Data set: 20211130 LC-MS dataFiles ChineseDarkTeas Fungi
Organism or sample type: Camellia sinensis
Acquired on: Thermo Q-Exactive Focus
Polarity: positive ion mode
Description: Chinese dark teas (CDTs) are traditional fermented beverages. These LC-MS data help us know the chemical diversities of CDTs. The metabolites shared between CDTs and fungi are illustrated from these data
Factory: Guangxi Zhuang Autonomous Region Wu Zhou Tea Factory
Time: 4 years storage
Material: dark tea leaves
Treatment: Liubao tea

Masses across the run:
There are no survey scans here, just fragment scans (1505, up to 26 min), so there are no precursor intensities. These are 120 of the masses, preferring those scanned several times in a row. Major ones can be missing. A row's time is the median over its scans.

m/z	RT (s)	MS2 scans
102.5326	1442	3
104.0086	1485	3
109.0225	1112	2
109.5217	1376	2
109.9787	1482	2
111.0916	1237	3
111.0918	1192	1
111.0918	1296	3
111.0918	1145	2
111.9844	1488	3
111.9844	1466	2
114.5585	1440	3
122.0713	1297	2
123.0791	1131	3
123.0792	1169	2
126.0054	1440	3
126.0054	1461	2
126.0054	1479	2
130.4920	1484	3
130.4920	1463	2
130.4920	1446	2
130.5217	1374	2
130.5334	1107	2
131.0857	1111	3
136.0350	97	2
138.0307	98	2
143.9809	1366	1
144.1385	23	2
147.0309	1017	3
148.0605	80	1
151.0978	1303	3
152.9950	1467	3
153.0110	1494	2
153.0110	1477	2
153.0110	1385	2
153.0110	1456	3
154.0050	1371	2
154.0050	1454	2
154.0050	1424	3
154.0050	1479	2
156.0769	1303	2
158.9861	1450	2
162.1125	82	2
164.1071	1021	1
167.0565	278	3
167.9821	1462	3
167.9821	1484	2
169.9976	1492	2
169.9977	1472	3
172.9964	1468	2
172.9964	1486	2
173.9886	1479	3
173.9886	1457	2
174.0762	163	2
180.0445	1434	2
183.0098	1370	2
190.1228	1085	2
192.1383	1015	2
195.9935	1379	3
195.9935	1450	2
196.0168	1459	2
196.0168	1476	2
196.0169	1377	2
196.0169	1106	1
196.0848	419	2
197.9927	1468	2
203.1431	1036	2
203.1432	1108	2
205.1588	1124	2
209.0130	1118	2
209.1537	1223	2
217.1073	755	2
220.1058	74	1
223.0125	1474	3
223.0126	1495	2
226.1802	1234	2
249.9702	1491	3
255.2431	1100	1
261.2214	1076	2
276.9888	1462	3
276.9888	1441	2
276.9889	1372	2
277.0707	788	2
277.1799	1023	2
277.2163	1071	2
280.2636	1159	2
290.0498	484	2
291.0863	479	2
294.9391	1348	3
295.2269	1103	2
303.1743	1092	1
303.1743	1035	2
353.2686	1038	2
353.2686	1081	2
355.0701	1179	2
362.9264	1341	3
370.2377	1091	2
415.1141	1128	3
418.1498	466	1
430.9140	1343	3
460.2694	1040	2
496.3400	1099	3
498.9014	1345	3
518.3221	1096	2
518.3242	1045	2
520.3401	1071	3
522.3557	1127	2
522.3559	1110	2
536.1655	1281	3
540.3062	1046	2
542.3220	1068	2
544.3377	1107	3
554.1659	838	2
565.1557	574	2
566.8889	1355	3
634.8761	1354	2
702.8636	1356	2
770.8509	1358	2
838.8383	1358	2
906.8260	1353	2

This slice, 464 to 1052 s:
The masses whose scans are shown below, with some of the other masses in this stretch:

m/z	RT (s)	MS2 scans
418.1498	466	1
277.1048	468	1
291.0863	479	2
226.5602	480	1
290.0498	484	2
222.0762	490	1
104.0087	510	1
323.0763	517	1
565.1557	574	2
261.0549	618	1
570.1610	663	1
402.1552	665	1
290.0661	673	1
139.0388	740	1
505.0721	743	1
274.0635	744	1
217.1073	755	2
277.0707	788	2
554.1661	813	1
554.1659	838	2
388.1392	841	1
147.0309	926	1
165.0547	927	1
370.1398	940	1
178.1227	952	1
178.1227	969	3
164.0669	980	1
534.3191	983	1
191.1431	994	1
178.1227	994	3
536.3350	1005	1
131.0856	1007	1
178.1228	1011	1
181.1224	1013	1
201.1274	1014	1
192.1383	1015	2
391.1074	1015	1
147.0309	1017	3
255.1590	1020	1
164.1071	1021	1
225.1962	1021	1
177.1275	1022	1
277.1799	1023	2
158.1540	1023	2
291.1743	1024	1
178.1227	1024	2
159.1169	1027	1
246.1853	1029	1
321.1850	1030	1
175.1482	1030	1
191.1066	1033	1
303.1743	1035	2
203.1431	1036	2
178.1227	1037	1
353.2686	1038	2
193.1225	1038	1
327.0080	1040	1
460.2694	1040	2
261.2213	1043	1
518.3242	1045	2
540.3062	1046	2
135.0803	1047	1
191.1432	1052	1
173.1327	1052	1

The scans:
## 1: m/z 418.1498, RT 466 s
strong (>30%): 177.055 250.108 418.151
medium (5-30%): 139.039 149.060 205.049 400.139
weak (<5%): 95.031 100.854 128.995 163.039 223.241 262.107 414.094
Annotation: [M+H]+ of C21H23NO8: CCN1C(=O)CCC1c1c(O)cc(O)c2c1OC(c1cc(O)c(O)c(O)c1)C(O)C2, or an isomer much like it.
Peak assignments:
- 139.039 C7H7O3+
- 149.060 C9H9O2+
- 163.039 C9H7O3+
- 177.055 C10H9O3+
- 205.049 C11H9O4+
- 250.108 C13H16NO4+
- 262.107 C14H16NO4+
- 400.139 C21H22NO7+ (loss of H2O)
- 418.151 C21H24NO8+ precursor
Chance of each structure for C21H23NO8 [M+H]+:
- CCN1C(=O)CCC1c1c(O)cc(O)c2c1OC(c1cc(O)c(O)c(O)c1)C(O)C2: 0.23
- none of these: 0.77

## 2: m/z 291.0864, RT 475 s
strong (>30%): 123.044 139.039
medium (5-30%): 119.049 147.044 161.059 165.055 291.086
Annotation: C15H14O6, seen as [M+H]+. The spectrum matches epicatechin, c1(O)ccc(C2Oc3cc(O)cc(O)c3CC2O)cc1O (MSI level 2). Ambiguous: 3`,4,4`,5,7-Pentahydroxyflavan (Oc1cc(O)c2c(c1)OC(c1ccc(O)c(O)c1)CC2O) fits too.
Peak assignments:
- 119.049 C8H7O+
- 123.044 C7H7O2+
- 139.039 C7H7O3+
- 147.044 C9H7O2+
- 161.059 C10H9O2+
- 165.055 C9H9O3+
- 291.086 C15H15O6+ precursor

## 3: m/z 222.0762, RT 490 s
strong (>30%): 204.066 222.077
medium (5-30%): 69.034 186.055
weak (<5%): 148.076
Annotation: Ion C11H12NO4+, likely [M+H]+ of C11H11NO4; structure open.
Peak assignments:
- 69.034 C4H5O+
- 148.076 C9H10NO+ (loss of C2H2O3)
- 186.055 C11H8NO2+ (loss of 2 H2O)
- 204.066 C11H10NO3+ (loss of H2O)
- 222.077 C11H12NO4+ precursor
Chance of each structure for C11H11NO4 [M+H]+:
- 2-hydroxy-5-(2-methylprop-2-enoylamino)benzoic acid, C=C(C)C(=O)Nc1ccc(O)c(C(=O)O)c1: 0.16
- O=C1CCCNc2cc(C(=O)O)ccc2O1: 0.05
- 5-[[(E)-but-2-enoyl]amino]-2-hydroxybenzoic acid, CC=CC(=O)Nc1ccc(O)c(C(=O)O)c1: 0.04
- none of these: 0.75

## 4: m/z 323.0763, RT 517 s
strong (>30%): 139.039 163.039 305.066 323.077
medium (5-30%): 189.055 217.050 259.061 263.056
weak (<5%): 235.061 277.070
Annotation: Ion C15H15O8+, likely [M+H]+ of C15H14O8; structure open.
Peak assignments:
- 139.039 C7H7O3+
- 163.039 C9H7O3+
- 189.055 C11H9O3+
- 217.050 C12H9O4+
- 235.061 C12H11O5+ (loss of C3H4O3)
- 259.061 C14H11O5+ (loss of CH2O2 + H2O)
- 263.056 C13H11O6+ (loss of C2H4O2)
- 305.066 C15H13O7+ (loss of H2O)
- 323.077 C15H15O8+ precursor
Chance of each structure for C15H14O8 [M+H]+:
- O=C(O)CC1OC(=O)C=C1C1Oc2cc(O)cc(O)c2CC1O: 0.09
- O=C1C=C(C2Oc3cc(O)cc(O)c3CC2O)CC(C(=O)O)O1: 0.09
- O=C(O)CC12OC(=O)CC1OC1Cc3c(O)cc(O)cc3OC12: 0.09
- 2-(3,4-dihydroxyphenyl)-4H-chromene-2,3,3,5,7-pentol, Oc1cc(O)c2c(c1)OC(O)(c1ccc(O)c(O)c1)C(O)(O)C2: 0.04
- Leucodelphinidin, Oc1cc(O)c2c(c1)OC(c1cc(O)c(O)c(O)c1)C(O)C2O: 0.03
- none of these: 0.66

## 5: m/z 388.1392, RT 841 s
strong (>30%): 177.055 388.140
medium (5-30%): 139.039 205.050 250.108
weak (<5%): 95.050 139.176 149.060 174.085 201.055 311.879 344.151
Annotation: Composition C20H22NO7+; not identified further.
Peak assignments:
- 95.050 C6H7O+
- 139.039 C7H7O3+
- 149.060 C9H9O2+
- 177.055 C10H9O3+
- 201.055 C12H9O3+
- 205.050 C11H9O4+
- 250.108 C13H16NO4+
- 388.140 C20H22NO7+ precursor

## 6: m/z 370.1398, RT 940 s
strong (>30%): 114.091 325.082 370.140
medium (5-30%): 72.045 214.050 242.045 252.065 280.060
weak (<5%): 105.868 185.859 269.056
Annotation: Ion formula probably C19H20N3O5+.
Peak assignments:
- 72.045 C3H6NO+
- 114.091 C6H12NO+
- 214.050 C12H8NO3+
- 242.045 C13H8NO4+
- 269.056 C14H9N2O4+
- 280.060 C16H10NO4+ (loss of C3H10N2O)
- 325.082 C17H13N2O5+ (loss of C2H7N)
- 370.140 C19H20N3O5+ precursor

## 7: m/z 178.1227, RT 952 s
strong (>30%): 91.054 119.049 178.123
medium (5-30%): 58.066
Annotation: Composition C11H16NO+; not identified further.
Peak assignments:
- 58.066 C3H8N+
- 91.054 C7H7+ (loss of C4H9NO)
- 119.049 C8H7O+ (loss of C3H9N)
- 178.123 C11H16NO+ precursor
Chance of each structure for C11H16NO [M]+:
- (3-formylphenyl)methyl-trimethylazanium, C[N+](C)(C)Cc1cccc(C=O)c1: 0.34
- (2-formylphenyl)methyl-trimethylazanium, C[N+](C)(C)Cc1ccccc1C=O: 0.27
- trimethyl(phenacyl)azanium, C[N+](C)(C)CC(=O)c1ccccc1: 0.16
- (4-formylphenyl)methyl-trimethylazanium, C[N+](C)(C)Cc1ccc(C=O)cc1: 0.04
- none of these: 0.19

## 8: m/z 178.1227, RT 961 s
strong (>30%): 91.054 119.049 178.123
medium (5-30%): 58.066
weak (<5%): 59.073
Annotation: Composition C11H16NO+; not identified further.
Peak assignments:
- 58.066 C3H8N+
- 91.054 C7H7+ (loss of C4H9NO)
- 119.049 C8H7O+ (loss of C3H9N)
- 178.123 C11H16NO+ precursor
Chance of each structure for C11H16NO [M]+:
- (3-formylphenyl)methyl-trimethylazanium, C[N+](C)(C)Cc1cccc(C=O)c1: 0.34
- (2-formylphenyl)methyl-trimethylazanium, C[N+](C)(C)Cc1ccccc1C=O: 0.27
- trimethyl(phenacyl)azanium, C[N+](C)(C)CC(=O)c1ccccc1: 0.16
- (4-formylphenyl)methyl-trimethylazanium, C[N+](C)(C)Cc1ccc(C=O)cc1: 0.04
- none of these: 0.19

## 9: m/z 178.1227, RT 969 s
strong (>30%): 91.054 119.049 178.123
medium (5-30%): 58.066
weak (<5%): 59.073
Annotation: Composition C11H16NO+; not identified further.
Peak assignments:
- 58.066 C3H8N+
- 91.054 C7H7+ (loss of C4H9NO)
- 119.049 C8H7O+ (loss of C3H9N)
- 178.123 C11H16NO+ precursor
Chance of each structure for C11H16NO [M]+:
- (3-formylphenyl)methyl-trimethylazanium, C[N+](C)(C)Cc1cccc(C=O)c1: 0.34
- (2-formylphenyl)methyl-trimethylazanium, C[N+](C)(C)Cc1ccccc1C=O: 0.27
- trimethyl(phenacyl)azanium, C[N+](C)(C)CC(=O)c1ccccc1: 0.16
- (4-formylphenyl)methyl-trimethylazanium, C[N+](C)(C)Cc1ccc(C=O)cc1: 0.04
- none of these: 0.19

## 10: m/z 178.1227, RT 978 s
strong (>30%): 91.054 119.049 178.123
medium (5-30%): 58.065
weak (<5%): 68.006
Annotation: Composition C11H16NO+; not identified further.
Peak assignments:
- 58.065 C3H8N+
- 91.054 C7H7+ (loss of C4H9NO)
- 119.049 C8H7O+ (loss of C3H9N)
- 178.123 C11H16NO+ precursor
Chance of each structure for C11H16NO [M]+:
- (3-formylphenyl)methyl-trimethylazanium, C[N+](C)(C)Cc1cccc(C=O)c1: 0.34
- (2-formylphenyl)methyl-trimethylazanium, C[N+](C)(C)Cc1ccccc1C=O: 0.27
- trimethyl(phenacyl)azanium, C[N+](C)(C)CC(=O)c1ccccc1: 0.16
- (4-formylphenyl)methyl-trimethylazanium, C[N+](C)(C)Cc1ccc(C=O)cc1: 0.04
- none of these: 0.19

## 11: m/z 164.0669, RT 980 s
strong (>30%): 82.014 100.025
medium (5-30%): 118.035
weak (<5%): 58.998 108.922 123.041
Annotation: Reads as magnesium adduct ion (MgC6H10N3O+).

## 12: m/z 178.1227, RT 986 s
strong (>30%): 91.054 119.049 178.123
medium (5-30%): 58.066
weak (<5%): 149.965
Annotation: Composition C11H16NO+; not identified further.
Peak assignments:
- 58.066 C3H8N+
- 91.054 C7H7+ (loss of C4H9NO)
- 119.049 C8H7O+ (loss of C3H9N)
- 178.123 C11H16NO+ precursor
Chance of each structure for C11H16NO [M]+:
- (3-formylphenyl)methyl-trimethylazanium, C[N+](C)(C)Cc1cccc(C=O)c1: 0.34
- (2-formylphenyl)methyl-trimethylazanium, C[N+](C)(C)Cc1ccccc1C=O: 0.27
- trimethyl(phenacyl)azanium, C[N+](C)(C)CC(=O)c1ccccc1: 0.16
- (4-formylphenyl)methyl-trimethylazanium, C[N+](C)(C)Cc1ccc(C=O)cc1: 0.04
- none of these: 0.19

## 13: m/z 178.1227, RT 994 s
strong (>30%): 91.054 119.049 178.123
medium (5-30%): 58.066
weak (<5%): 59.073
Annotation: Composition C11H16NO+; not identified further.
Peak assignments:
- 58.066 C3H8N+
- 91.054 C7H7+ (loss of C4H9NO)
- 119.049 C8H7O+ (loss of C3H9N)
- 178.123 C11H16NO+ precursor
Chance of each structure for C11H16NO [M]+:
- (3-formylphenyl)methyl-trimethylazanium, C[N+](C)(C)Cc1cccc(C=O)c1: 0.34
- (2-formylphenyl)methyl-trimethylazanium, C[N+](C)(C)Cc1ccccc1C=O: 0.27
- trimethyl(phenacyl)azanium, C[N+](C)(C)CC(=O)c1ccccc1: 0.16
- (4-formylphenyl)methyl-trimethylazanium, C[N+](C)(C)Cc1ccc(C=O)cc1: 0.04
- none of these: 0.19

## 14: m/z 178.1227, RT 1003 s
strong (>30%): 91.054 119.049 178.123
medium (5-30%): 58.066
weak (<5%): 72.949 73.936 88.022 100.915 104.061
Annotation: Composition C11H16NO+; not identified further.
Peak assignments:
- 58.066 C3H8N+
- 91.054 C7H7+ (loss of C4H9NO)
- 119.049 C8H7O+ (loss of C3H9N)
- 178.123 C11H16NO+ precursor
Chance of each structure for C11H16NO [M]+:
- (3-formylphenyl)methyl-trimethylazanium, C[N+](C)(C)Cc1cccc(C=O)c1: 0.34
- (2-formylphenyl)methyl-trimethylazanium, C[N+](C)(C)Cc1ccccc1C=O: 0.27
- trimethyl(phenacyl)azanium, C[N+](C)(C)CC(=O)c1ccccc1: 0.16
- (4-formylphenyl)methyl-trimethylazanium, C[N+](C)(C)Cc1ccc(C=O)cc1: 0.04
- none of these: 0.19

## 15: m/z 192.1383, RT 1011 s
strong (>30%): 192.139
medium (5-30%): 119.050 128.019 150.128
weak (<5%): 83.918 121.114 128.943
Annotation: Ion C12H18NO+, likely [M+H]+ of C12H17NO; structure open.

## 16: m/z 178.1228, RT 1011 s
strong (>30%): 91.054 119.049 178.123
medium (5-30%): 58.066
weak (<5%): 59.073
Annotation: Composition C11H16NO+; not identified further.
Peak assignments:
- 58.066 C3H8N+
- 91.054 C7H7+ (loss of C4H9NO)
- 119.049 C8H7O+ (loss of C3H9N)
- 178.123 C11H16NO+ precursor
Chance of each structure for C11H16NO [M]+:
- (3-formylphenyl)methyl-trimethylazanium, C[N+](C)(C)Cc1cccc(C=O)c1: 0.34
- (2-formylphenyl)methyl-trimethylazanium, C[N+](C)(C)Cc1ccccc1C=O: 0.27
- trimethyl(phenacyl)azanium, C[N+](C)(C)CC(=O)c1ccccc1: 0.16
- (4-formylphenyl)methyl-trimethylazanium, C[N+](C)(C)Cc1ccc(C=O)cc1: 0.04
- none of these: 0.19

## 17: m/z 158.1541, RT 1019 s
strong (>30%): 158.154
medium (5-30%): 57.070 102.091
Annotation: Ion C9H20NO+, likely [M+H]+ of C9H19NO; structure open.
Peak assignments:
- 57.070 C4H9+
- 102.091 C5H12NO+ (loss of C4H8)
- 158.154 C9H20NO+ precursor

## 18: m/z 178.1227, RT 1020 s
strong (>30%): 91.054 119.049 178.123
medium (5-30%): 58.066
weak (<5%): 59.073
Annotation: Composition C11H16NO+; not identified further.
Peak assignments:
- 58.066 C3H8N+
- 91.054 C7H7+ (loss of C4H9NO)
- 119.049 C8H7O+ (loss of C3H9N)
- 178.123 C11H16NO+ precursor
Chance of each structure for C11H16NO [M]+:
- (3-formylphenyl)methyl-trimethylazanium, C[N+](C)(C)Cc1cccc(C=O)c1: 0.34
- (2-formylphenyl)methyl-trimethylazanium, C[N+](C)(C)Cc1ccccc1C=O: 0.27
- trimethyl(phenacyl)azanium, C[N+](C)(C)CC(=O)c1ccccc1: 0.16
- (4-formylphenyl)methyl-trimethylazanium, C[N+](C)(C)Cc1ccc(C=O)cc1: 0.04
- none of these: 0.19

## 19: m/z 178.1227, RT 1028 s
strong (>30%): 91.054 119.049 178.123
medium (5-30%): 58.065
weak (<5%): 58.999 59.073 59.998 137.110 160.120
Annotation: Composition C11H16NO+; not identified further.
Peak assignments:
- 58.065 C3H8N+
- 91.054 C7H7+ (loss of C4H9NO)
- 119.049 C8H7O+ (loss of C3H9N)
- 178.123 C11H16NO+ precursor
Chance of each structure for C11H16NO [M]+:
- (3-formylphenyl)methyl-trimethylazanium, C[N+](C)(C)Cc1cccc(C=O)c1: 0.34
- (2-formylphenyl)methyl-trimethylazanium, C[N+](C)(C)Cc1ccccc1C=O: 0.27
- trimethyl(phenacyl)azanium, C[N+](C)(C)CC(=O)c1ccccc1: 0.16
- (4-formylphenyl)methyl-trimethylazanium, C[N+](C)(C)Cc1ccc(C=O)cc1: 0.04
- none of these: 0.19

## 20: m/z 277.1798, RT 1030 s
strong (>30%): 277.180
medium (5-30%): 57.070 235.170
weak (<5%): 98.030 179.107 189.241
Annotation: Tentatively (2,6-ditert-butyl-4-formylphenyl) acetate, CC(=O)Oc1c(C(C)(C)C)cc(C=O)cc1C(C)(C)C or a related isomer (C17H24O3, [M+H]+).
Peak assignments:
- 57.070 C4H9+
- 179.107 C11H15O2+ (loss of C6H10O)
- 235.170 C15H23O2+ (loss of C2H2O)
- 277.180 C17H25O3+ precursor
Chance of each structure for C17H24O3 [M+H]+:
- (2,6-ditert-butyl-4-formylphenyl) acetate, CC(=O)Oc1c(C(C)(C)C)cc(C=O)cc1C(C)(C)C: 0.28
- (2,4-ditert-butyl-6-formylphenyl) acetate, CC(=O)Oc1c(C=O)cc(C(C)(C)C)cc1C(C)(C)C: 0.05
- (3,6-ditert-butyl-2-formylphenyl) acetate, CC(=O)Oc1c(C(C)(C)C)ccc(C(C)(C)C)c1C=O: 0.03
- CC(=O)OC=C1C=C(C(C)(C)C)C(=O)C(C(C)(C)C)=C1: 0.03
- none of these: 0.61

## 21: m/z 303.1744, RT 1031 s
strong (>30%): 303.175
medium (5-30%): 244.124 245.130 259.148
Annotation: Composition C22H23O+; not identified further. A better scan would help confirm this.
Peak assignments:
- 244.124 C19H16+•
- 259.148 C20H19+ (loss of C2H4O)
- 303.175 C22H23O+ precursor

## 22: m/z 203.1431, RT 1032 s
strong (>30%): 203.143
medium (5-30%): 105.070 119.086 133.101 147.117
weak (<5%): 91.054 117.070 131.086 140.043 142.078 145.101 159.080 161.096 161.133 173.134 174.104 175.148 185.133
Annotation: Composition C14H19O+; not identified further.
Peak assignments:
- 91.054 C7H7+
- 105.070 C8H9+ (loss of C6H10O)
- 117.070 C9H9+ (loss of C5H10O)
- 119.086 C9H11+ (loss of C5H8O)
- 131.086 C10H11+ (loss of C4H8O)
- 133.101 C10H13+ (loss of C4H6O)
- 145.101 C11H13+ (loss of C3H6O)
- 147.117 C11H15+ (loss of C3H4O)
- 159.080 C11H11O+ (loss of C3H8)
- 161.096 C11H13O+ (loss of C3H6)
- 161.133 C12H17+ (loss of C2H2O)
- 175.148 C13H19+ (loss of CO)
- 185.133 C14H17+ (loss of H2O)
- 203.143 C14H19O+ precursor

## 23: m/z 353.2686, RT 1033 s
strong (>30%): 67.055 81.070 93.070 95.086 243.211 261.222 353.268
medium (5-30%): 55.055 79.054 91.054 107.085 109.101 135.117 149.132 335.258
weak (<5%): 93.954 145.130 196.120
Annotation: Likely the lipid MG 18:3 (C21H36O4, [M+H]+).
Peak assignments:
- 55.055 C4H7+
- 67.055 C5H7+
- 79.054 C6H7+
- 81.070 C6H9+
- 91.054 C7H7+
- 93.070 C7H9+
- 95.086 C7H11+
- 107.085 C8H11+
- 109.101 C8H13+
- 135.117 C10H15+
- 149.132 C11H17+
- 243.211 C18H27+
- 261.222 C18H29O+ (loss of C3H8O3)
- 335.258 C21H35O3+ (loss of H2O)
- 353.268 C21H37O4+ precursor

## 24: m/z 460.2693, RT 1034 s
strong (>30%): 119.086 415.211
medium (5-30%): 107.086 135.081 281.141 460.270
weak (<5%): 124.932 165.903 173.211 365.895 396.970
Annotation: Ion formula probably C26H38NO6+. A better scan would help confirm this.
Peak assignments:
- 107.086 C8H11+
- 119.086 C9H11+
- 135.081 C9H11O+
- 460.270 C26H38NO6+ precursor

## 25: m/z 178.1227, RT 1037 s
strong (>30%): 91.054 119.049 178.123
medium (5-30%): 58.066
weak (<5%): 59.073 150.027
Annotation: Composition C11H16NO+; not identified further.
Peak assignments:
- 58.066 C3H8N+
- 91.054 C7H7+ (loss of C4H9NO)
- 119.049 C8H7O+ (loss of C3H9N)
- 178.123 C11H16NO+ precursor
Chance of each structure for C11H16NO [M]+:
- (3-formylphenyl)methyl-trimethylazanium, C[N+](C)(C)Cc1cccc(C=O)c1: 0.34
- (2-formylphenyl)methyl-trimethylazanium, C[N+](C)(C)Cc1ccccc1C=O: 0.27
- trimethyl(phenacyl)azanium, C[N+](C)(C)CC(=O)c1ccccc1: 0.16
- (4-formylphenyl)methyl-trimethylazanium, C[N+](C)(C)Cc1ccc(C=O)cc1: 0.04
- none of these: 0.19

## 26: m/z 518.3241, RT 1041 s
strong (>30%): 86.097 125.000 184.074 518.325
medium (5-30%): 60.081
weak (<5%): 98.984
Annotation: Level 3: LPC 18:3 | C26H48NO7P | [M+H]+.
Peak assignments:
- 60.081 C3H10N+
- 86.097 C5H12N+
- 125.000 C2H6O4P+
- 184.074 C5H15NO4P+
- 518.325 C26H49NO7P+ precursor

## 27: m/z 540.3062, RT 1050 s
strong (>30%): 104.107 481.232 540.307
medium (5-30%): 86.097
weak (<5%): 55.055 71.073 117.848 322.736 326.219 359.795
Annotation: Elutes with scan 26, and the two masses fit one molecule, C26H48NO7P, as [M+H]+ there and [M+Na]+ here. The ion is then C26H48NNaO7P+.
Peak assignments:
- 55.055 C4H7+
- 86.097 C5H12N+
- 104.107 C5H14NO+
- 540.307 C26H48NNaO7P+ precursor

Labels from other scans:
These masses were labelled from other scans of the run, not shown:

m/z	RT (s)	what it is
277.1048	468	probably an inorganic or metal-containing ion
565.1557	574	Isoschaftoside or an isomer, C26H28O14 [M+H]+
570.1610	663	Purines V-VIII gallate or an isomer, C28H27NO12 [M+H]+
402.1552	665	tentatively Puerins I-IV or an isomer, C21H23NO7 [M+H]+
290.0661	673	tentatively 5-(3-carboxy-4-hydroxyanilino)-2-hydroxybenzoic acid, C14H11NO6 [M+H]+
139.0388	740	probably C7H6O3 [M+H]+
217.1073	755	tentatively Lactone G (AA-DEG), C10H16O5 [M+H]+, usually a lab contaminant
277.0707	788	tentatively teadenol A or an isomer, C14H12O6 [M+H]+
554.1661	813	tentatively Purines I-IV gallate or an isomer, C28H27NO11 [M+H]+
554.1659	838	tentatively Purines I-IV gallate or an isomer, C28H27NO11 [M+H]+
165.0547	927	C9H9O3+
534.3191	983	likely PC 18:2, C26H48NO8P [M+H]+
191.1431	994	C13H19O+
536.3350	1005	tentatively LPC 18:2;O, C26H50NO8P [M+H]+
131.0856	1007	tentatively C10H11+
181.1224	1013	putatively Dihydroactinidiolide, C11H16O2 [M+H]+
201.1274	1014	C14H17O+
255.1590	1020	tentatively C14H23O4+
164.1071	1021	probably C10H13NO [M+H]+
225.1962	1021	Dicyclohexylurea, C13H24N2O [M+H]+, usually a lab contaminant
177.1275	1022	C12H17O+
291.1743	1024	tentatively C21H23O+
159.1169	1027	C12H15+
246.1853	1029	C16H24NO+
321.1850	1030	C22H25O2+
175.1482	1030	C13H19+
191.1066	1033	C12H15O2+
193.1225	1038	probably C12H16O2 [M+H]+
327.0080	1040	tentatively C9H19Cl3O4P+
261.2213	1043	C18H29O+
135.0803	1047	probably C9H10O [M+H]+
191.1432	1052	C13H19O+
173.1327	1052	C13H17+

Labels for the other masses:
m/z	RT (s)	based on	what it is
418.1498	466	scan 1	CCN1C(=O)CCC1c1c(O)cc(O)c2c1OC(c1cc(O)c(O)c(O)c1)C(O)C2 or an isomer, C21H23NO8 [M+H]+
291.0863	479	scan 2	putatively epicatechin or an isomer, C15H14O6 [M+H]+
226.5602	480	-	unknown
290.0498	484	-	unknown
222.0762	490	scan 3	probably C11H11NO4 [M+H]+
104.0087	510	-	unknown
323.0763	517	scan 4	probably C15H14O8 [M+H]+
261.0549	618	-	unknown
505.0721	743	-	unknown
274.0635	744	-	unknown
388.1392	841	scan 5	C20H22NO7+
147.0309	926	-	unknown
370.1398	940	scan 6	tentatively C19H20N3O5+
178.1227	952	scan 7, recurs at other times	C11H16NO+ (perhaps background, or a peak's tail)
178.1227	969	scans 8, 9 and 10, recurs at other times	C11H16NO+ (perhaps background, or a peak's tail)
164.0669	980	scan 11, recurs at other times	probably a magnesium adduct ion (perhaps background, or a peak's tail)
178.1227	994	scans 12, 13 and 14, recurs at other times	C11H16NO+ (perhaps background, or a peak's tail)
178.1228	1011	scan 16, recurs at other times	C11H16NO+ (perhaps background, or a peak's tail)
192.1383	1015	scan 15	probably C12H17NO [M+H]+
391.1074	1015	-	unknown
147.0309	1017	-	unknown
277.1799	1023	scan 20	tentatively (2,6-ditert-butyl-4-formylphenyl) acetate or an isomer, C17H24O3 [M+H]+, usually a lab contaminant
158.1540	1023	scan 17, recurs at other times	probably C9H19NO [M+H]+ (perhaps background, or a peak's tail)
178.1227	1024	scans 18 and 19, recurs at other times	C11H16NO+ (perhaps background, or a peak's tail)
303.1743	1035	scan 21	probably C22H23O+
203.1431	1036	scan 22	C14H19O+
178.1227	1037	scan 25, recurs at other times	C11H16NO+ (perhaps background, or a peak's tail)
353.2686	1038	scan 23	likely MG 18:3, C21H36O4 [M+H]+
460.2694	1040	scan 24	tentatively C26H38NO6+
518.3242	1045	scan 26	LPC 18:3, C26H48NO7P [M+H]+
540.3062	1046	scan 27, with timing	probably [M+Na]+ of the molecule that gives 518.3242 (LPC 18:3)

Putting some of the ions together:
- At 1045 s, 2 masses probably come from one molecule, LPC 18:3 (C26H48NO7P): 518.3242 [M+H]+ and 540.3062 [M+Na]+.